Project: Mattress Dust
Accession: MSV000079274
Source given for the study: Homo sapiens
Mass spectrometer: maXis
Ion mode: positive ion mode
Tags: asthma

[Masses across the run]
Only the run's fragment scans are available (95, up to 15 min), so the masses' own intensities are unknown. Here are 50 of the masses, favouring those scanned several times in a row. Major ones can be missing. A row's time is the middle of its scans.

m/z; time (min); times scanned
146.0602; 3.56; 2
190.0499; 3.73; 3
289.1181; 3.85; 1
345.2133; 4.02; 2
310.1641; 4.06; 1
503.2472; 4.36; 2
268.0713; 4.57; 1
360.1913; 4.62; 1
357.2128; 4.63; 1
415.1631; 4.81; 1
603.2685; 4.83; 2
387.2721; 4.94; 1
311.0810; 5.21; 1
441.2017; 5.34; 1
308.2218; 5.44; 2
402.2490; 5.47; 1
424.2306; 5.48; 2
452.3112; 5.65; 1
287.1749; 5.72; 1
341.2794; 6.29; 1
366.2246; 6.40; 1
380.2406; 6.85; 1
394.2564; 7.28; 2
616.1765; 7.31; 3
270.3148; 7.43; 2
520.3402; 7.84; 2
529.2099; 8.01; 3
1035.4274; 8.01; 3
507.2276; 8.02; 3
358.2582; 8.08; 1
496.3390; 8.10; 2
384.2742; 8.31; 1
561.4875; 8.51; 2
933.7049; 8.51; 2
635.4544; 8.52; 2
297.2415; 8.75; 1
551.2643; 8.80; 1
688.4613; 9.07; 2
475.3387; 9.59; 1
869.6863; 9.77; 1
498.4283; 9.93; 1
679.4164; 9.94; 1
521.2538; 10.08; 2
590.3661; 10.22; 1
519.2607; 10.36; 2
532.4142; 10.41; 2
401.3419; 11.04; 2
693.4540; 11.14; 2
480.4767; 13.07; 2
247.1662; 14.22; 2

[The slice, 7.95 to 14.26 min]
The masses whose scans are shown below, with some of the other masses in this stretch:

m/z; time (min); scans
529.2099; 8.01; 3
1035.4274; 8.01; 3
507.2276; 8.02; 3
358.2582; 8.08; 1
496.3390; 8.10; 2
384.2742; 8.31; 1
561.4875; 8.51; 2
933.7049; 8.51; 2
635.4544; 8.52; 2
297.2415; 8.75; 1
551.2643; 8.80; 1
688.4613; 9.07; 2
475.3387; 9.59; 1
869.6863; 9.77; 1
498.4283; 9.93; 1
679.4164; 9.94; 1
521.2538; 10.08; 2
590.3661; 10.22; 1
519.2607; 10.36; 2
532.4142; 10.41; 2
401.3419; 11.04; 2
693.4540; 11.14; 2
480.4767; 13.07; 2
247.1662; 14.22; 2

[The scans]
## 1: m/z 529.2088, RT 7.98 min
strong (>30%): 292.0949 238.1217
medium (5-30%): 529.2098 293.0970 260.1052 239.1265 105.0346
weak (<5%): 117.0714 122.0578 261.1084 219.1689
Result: Formula C32H30N2O4, ion [M+Na]+. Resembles Asperphenamate (C(OC(=O)C(Cc1ccccc1)NC(=O)c1ccccc1)C(Cc1ccccc1)NC(=O)c1ccccc1) but not peak for peak; possibly an isomer.
Peak formulas, by exact mass:
  122.0578 C5H9NNaO+
  238.1217 C16H16NO+
  529.2098 C32H30N2NaO4+ precursor

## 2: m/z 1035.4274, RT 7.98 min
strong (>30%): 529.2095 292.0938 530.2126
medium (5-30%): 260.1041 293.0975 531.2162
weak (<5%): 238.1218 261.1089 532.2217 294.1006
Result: Comes out with scan 1, and together they fit one molecule, C32H30N2O4, as [M+Na]+ there and [2M+Na]+ here. So this ion is probably C64H60N4NaO8+.

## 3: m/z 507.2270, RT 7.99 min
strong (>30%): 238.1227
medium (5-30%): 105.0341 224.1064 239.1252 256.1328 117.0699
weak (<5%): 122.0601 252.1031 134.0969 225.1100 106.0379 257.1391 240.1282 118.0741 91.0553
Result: Elutes with scan 1, and the two masses fit one molecule, C32H30N2O4, as [M+Na]+ there and [M+H]+ here. [M+H]+, C32H30N2O4, O=C(NC(COC(=O)C(Cc1ccccc1)NC(=O)c1ccccc1)Cc1ccccc1)c1ccccc1, Asperphenamate [level 2].
Peak formulas, by exact mass:
  105.0341 C7H5O+ benzoyl
  117.0699 C9H9+
  122.0601 C7H8NO+ (*NC(=O)c1ccccc1)
  134.0969 C9H12N+
  224.1064 C15H14NO+ (*C(Cc1ccccc1)NC(=O)c1ccccc1)
  238.1227 C16H16NO+ (*CC(Cc1ccccc1)NC(=O)c1ccccc1)
  256.1328 C16H18NO2+

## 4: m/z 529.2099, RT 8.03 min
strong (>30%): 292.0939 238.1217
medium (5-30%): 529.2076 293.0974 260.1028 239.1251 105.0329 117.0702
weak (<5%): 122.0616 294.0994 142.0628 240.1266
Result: Elutes with scan 3, and together they fit one molecule, C32H30N2O4, as [M+H]+ there and [M+Na]+ here. Tentative: Asperphenamate (C32H30N2O4, [M+Na]+), O=C(NC(COC(=O)C(Cc1ccccc1)NC(=O)c1ccccc1)Cc1ccccc1)c1ccccc1, or a close isomer. Belongs to Organic acids and derivatives > Carboxylic acids and derivatives.
Peak formulas, by exact mass:
  105.0329 C7H5O+
  117.0702 C9H9+
  238.1217 C16H16NO+
  260.1028 C16H15NNaO+
  292.0939 C16H15NNaO3+
  529.2076 C32H30N2NaO4+ precursor

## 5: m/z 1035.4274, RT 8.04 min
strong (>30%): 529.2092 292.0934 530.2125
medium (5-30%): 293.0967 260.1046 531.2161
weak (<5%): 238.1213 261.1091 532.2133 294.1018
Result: Elutes with scan 3, and together they fit one molecule, C32H30N2O4, as [M+H]+ there and [2M+Na]+ here. So this ion is probably C64H60N4NaO8+.

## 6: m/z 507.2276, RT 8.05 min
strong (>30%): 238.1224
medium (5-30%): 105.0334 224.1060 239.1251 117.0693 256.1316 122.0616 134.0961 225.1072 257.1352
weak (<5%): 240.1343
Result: Appears at about the same time as scan 1, and the two masses fit one molecule, C32H30N2O4, as [M+Na]+ there and [M+H]+ here. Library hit: Asperphenamate; C32H30N2O4; [M+H]+; O=C(NC(COC(=O)C(Cc1ccccc1)NC(=O)c1ccccc1)Cc1ccccc1)c1ccccc1.
Peak formulas, by exact mass:
  105.0334 C7H5O+ benzoyl
  117.0693 C9H9+
  134.0961 C9H12N+
  224.1060 C15H14NO+ (*C(Cc1ccccc1)NC(=O)c1ccccc1)
  238.1224 C16H16NO+ (*CC(Cc1ccccc1)NC(=O)c1ccccc1)
  256.1316 C16H18NO2+

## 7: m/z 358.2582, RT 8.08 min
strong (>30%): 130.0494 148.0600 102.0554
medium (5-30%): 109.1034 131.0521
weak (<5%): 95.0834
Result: C19H35NO5, [M+H]+, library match (level 2). SMILES CCCCCCCCCCCCCC(=O)NC(CCC(=O)O)C(=O)O The spectrum does not place double bonds or branches.
Peak formulas, by exact mass:
  102.0554 C4H8NO2+
  130.0494 C5H8NO3+
  148.0600 C5H10NO4+

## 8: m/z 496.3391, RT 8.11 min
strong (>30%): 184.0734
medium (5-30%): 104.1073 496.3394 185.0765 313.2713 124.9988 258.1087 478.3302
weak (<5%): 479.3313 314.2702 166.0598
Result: Lipid: LPC 16:0 (C24H50NO7P, [M+H]+). The spectrum gives chain length, not branching or attachment site.
Peak formulas, by exact mass:
  104.1073 C5H14NO+
  124.9988 C2H6O4P+
  184.0734 C5H15NO4P+
  258.1087 C8H21NO6P+
  313.2713 C19H37O3+
  478.3302 C24H49NO6P+ (loss of H2O)
  496.3394 C24H51NO7P+ precursor

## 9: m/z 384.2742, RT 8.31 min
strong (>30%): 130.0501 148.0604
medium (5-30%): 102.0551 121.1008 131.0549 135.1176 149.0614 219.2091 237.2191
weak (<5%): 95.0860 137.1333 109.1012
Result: A weak lead: FA 16:1 amide of glutamic acid, C21H37NO5, [M+H]+. (p = 0.60).
Peak formulas, by exact mass:
  102.0551 C4H8NO2+
  121.1008 C9H13+
  130.0501 C5H8NO3+
  135.1176 C10H15+
  148.0604 C5H10NO4+
  219.2091 C16H27+

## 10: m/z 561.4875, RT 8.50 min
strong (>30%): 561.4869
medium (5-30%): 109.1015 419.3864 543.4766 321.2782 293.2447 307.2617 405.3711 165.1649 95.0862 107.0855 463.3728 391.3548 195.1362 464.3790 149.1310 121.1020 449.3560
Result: Ion formula C36H65O4+; adduct and structure open. (p = 0.91). Likely class: Fatty Acyls. A better scan would help confirm this.
Peak formulas, by exact mass:
  95.0862 C7H11+
  107.0855 C8H11+
  109.1015 C8H13+
  307.2617 C20H35O2+
  321.2782 C21H37O2+
  391.3548 C26H47O2+
  405.3711 C27H49O2+
  419.3864 C28H51O2+
  543.4766 C36H63O3+ (loss of H2O)
  561.4869 C36H65O4+ precursor

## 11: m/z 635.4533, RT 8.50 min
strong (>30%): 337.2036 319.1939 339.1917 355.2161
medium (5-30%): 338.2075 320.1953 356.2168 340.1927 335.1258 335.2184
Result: Best ion formula, uncertain: C33H64NO10+. The selected precursor is its M+1 isotope peak. (p = 0.76)

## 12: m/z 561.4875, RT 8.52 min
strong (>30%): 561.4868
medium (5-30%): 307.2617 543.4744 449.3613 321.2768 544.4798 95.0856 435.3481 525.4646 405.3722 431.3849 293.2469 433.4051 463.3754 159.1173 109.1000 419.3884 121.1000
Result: Ion formula C36H65O4+; adduct and structure open. (p = 0.93). Likely class: Fatty Acyls.
Peak formulas, by exact mass:
  95.0856 C7H11+
  121.1000 C9H13+
  159.1173 C12H15+
  293.2469 C19H33O2+
  307.2617 C20H35O2+
  321.2768 C21H37O2+
  405.3722 C27H49O2+
  419.3884 C28H51O2+
  433.4051 C29H53O2+
  435.3481 C27H47O4+
  449.3613 C28H49O4+
  463.3754 C29H51O4+ (loss of C7H14)
  525.4646 C36H61O2+ (loss of 2 H2O)
  543.4744 C36H63O3+ (loss of H2O)
  561.4868 C36H65O4+ precursor

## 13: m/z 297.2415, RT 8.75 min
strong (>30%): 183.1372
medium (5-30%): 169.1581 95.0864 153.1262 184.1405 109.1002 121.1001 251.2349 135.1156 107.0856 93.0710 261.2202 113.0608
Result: Likely formula C18H32O3 ([M+H]+, ion C18H33O3+). (p = 0.85).
Peak formulas, by exact mass:
  107.0856 C8H11+
  109.1002 C8H13+
  121.1001 C9H13+
  153.1262 C10H17O+
  169.1581 C11H21O+
  183.1372 C11H19O2+
  261.2202 C18H29O+ (loss of 2 H2O)

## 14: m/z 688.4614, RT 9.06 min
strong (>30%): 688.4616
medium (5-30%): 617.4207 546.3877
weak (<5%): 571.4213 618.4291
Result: Likely formula C35H63N5O7 ([M+Na]+, ion C35H63N5NaO7+). (p = 0.93).
Peak formulas, by exact mass:
  617.4207 C32H58N4NaO6+ (loss of C3H5NO)
  618.4291 C32H59N4NaO6+•
  688.4616 C35H63N5NaO7+ precursor
Ranked candidates for C35H63N5O7 [M+Na]+:
  14% CCCCCCCC(C)CC(C)C1OC(=O)C(C)NC(=O)C(C)NC(=O)C(CC(C)C)NC(=O)C(C(C)C)NC(=O)CNC(=O)C1C (in silico)
  8% CC(C)CCCCC(C)(C)CCCC1CC(=O)NCC(=O)NC(C(C)C)C(=O)NC(CC(C)C)C(=O)NC(C)C(=O)NC(C)C(=O)O1
  78% none of these

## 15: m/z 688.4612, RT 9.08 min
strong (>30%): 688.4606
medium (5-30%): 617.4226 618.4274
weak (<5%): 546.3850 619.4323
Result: Likely formula C35H63N5O7 ([M+Na]+, ion C35H63N5NaO7+). (p = 0.93). Likely class: Peptidomimetics.
Ranked candidates for C35H63N5O7 [M+Na]+:
  14% CCCCCCCC(C)CC(C)C1OC(=O)C(C)NC(=O)C(C)NC(=O)C(CC(C)C)NC(=O)C(C(C)C)NC(=O)CNC(=O)C1C (in silico)
  8% CC(C)CCCCC(C)(C)CCCC1CC(=O)NCC(=O)NC(C(C)C)C(=O)NC(CC(C)C)C(=O)NC(C)C(=O)NC(C)C(=O)O1
  78% none of these

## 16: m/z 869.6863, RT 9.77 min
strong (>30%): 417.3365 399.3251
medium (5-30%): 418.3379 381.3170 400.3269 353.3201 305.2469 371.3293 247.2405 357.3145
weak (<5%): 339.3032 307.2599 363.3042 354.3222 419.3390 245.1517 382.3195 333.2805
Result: Ion formula C54H93O8+; adduct and structure open. (p = 0.96). Likely class: Prenol lipids.
Peak formulas, by exact mass:
  247.2405 C18H31+
  305.2469 C20H33O2+
  339.3032 C25H39+
  353.3201 C26H41+
  357.3145 C25H41O+
  363.3042 C27H39+
  371.3293 C26H43O+
  399.3251 C27H43O2+
  417.3365 C27H45O3+

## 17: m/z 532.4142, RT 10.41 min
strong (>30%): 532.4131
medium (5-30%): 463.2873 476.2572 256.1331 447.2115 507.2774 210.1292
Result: Best ion formula, uncertain: C36H54NO2+. A better scan would help confirm this.

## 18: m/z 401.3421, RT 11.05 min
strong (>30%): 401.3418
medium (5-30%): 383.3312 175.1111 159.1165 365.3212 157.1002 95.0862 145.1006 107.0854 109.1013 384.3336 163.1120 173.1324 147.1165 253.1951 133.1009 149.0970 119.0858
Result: Likely formula C27H44O2 ([M+H]+, ion C27H45O2+). (p = 0.94). Likely class: Steroids and steroid derivatives.
Peak formulas, by exact mass:
  95.0862 C7H11+
  107.0854 C8H11+
  109.1013 C8H13+
  119.0858 C9H11+
  133.1009 C10H13+
  145.1006 C11H13+
  147.1165 C11H15+
  157.1002 C12H13+
  159.1165 C12H15+
  163.1120 C11H15O+
  173.1324 C13H17+
  175.1111 C12H15O+
  365.3212 C27H41+ (loss of 2 H2O)
  383.3312 C27H43O+ (loss of H2O)
  401.3418 C27H45O2+ precursor

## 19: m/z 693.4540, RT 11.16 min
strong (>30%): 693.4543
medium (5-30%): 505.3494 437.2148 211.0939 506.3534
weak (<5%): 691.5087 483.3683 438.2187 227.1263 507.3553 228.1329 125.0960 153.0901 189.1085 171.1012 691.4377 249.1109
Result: Best ion formula, uncertain: C37H66NaO10+.
Peak formulas, by exact mass:
  125.0960 C8H13O+
  153.0901 C9H13O2+
  171.1012 C9H15O3+
  211.0939 C9H16NaO4+
  437.2148 C21H34NaO8+
  483.3683 C28H51O6+
  693.4543 C37H66NaO10+ precursor

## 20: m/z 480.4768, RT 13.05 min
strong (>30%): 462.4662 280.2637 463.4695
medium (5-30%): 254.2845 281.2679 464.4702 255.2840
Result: Best ion formula, uncertain: C31H62NO2+. (p = 0.78).
Peak formulas, by exact mass:
  254.2845 C17H36N+
  280.2637 C18H34NO+
  462.4662 C31H60NO+ (loss of H2O)

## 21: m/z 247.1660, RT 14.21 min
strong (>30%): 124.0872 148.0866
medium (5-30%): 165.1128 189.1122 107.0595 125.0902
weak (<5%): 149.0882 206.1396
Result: Best ion formula, uncertain: C12H19N6+. (p = 0.74).
Peak formulas, by exact mass:
  107.0595 C6H7N2+
  124.0872 C6H10N3+
  148.0866 C8H10N3+ (loss of C4H9N3)
  165.1128 C8H13N4+ (loss of C4H6N2)
  189.1122 C10H13N4+ (loss of C2H6N2)

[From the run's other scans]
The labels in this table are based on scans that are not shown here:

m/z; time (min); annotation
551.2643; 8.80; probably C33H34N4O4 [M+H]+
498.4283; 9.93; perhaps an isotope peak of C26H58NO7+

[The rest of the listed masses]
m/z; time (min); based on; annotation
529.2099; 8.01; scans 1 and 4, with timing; probably [M+Na]+ of the molecule that gives 507.2276 (putatively Asperphenamate)
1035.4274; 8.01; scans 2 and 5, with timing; probably [2M+Na]+ of the molecule that gives 507.2276 (putatively Asperphenamate)
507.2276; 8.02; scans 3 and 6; putatively Asperphenamate, C32H30N2O4 [M+H]+
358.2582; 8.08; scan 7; putatively CCCCCCCCCCCCCC(=O)NC(CCC(=O)O)C(=O)O or an isomer, C19H35NO5 [M+H]+
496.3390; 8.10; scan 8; LPC 16:0, C24H50NO7P [M+H]+
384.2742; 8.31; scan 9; tentatively FA 16:1 amide of glutamic acid, C21H37NO5 [M+H]+
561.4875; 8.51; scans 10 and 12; probably C36H65O4+
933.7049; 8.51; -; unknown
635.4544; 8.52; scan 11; perhaps an isotope peak of C33H64NO10+
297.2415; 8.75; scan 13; probably C18H32O3 [M+H]+
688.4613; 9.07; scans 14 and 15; probably C35H63N5O7 [M+Na]+
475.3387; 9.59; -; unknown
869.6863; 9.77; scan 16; C54H93O8+
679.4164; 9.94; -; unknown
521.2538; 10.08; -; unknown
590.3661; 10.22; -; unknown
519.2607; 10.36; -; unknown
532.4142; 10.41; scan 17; tentatively C36H54NO2+
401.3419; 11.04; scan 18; probably C27H44O2 [M+H]+
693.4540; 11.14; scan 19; tentatively C37H66NaO10+
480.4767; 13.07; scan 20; tentatively C31H62NO2+
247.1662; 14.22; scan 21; tentatively C12H19N6+

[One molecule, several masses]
- At 8.02 min, 3 masses probably come from one molecule, putatively Asperphenamate (C32H30N2O4): 507.2276 [M+H]+, 529.2099 [M+Na]+ and 1035.4274 [2M+Na]+.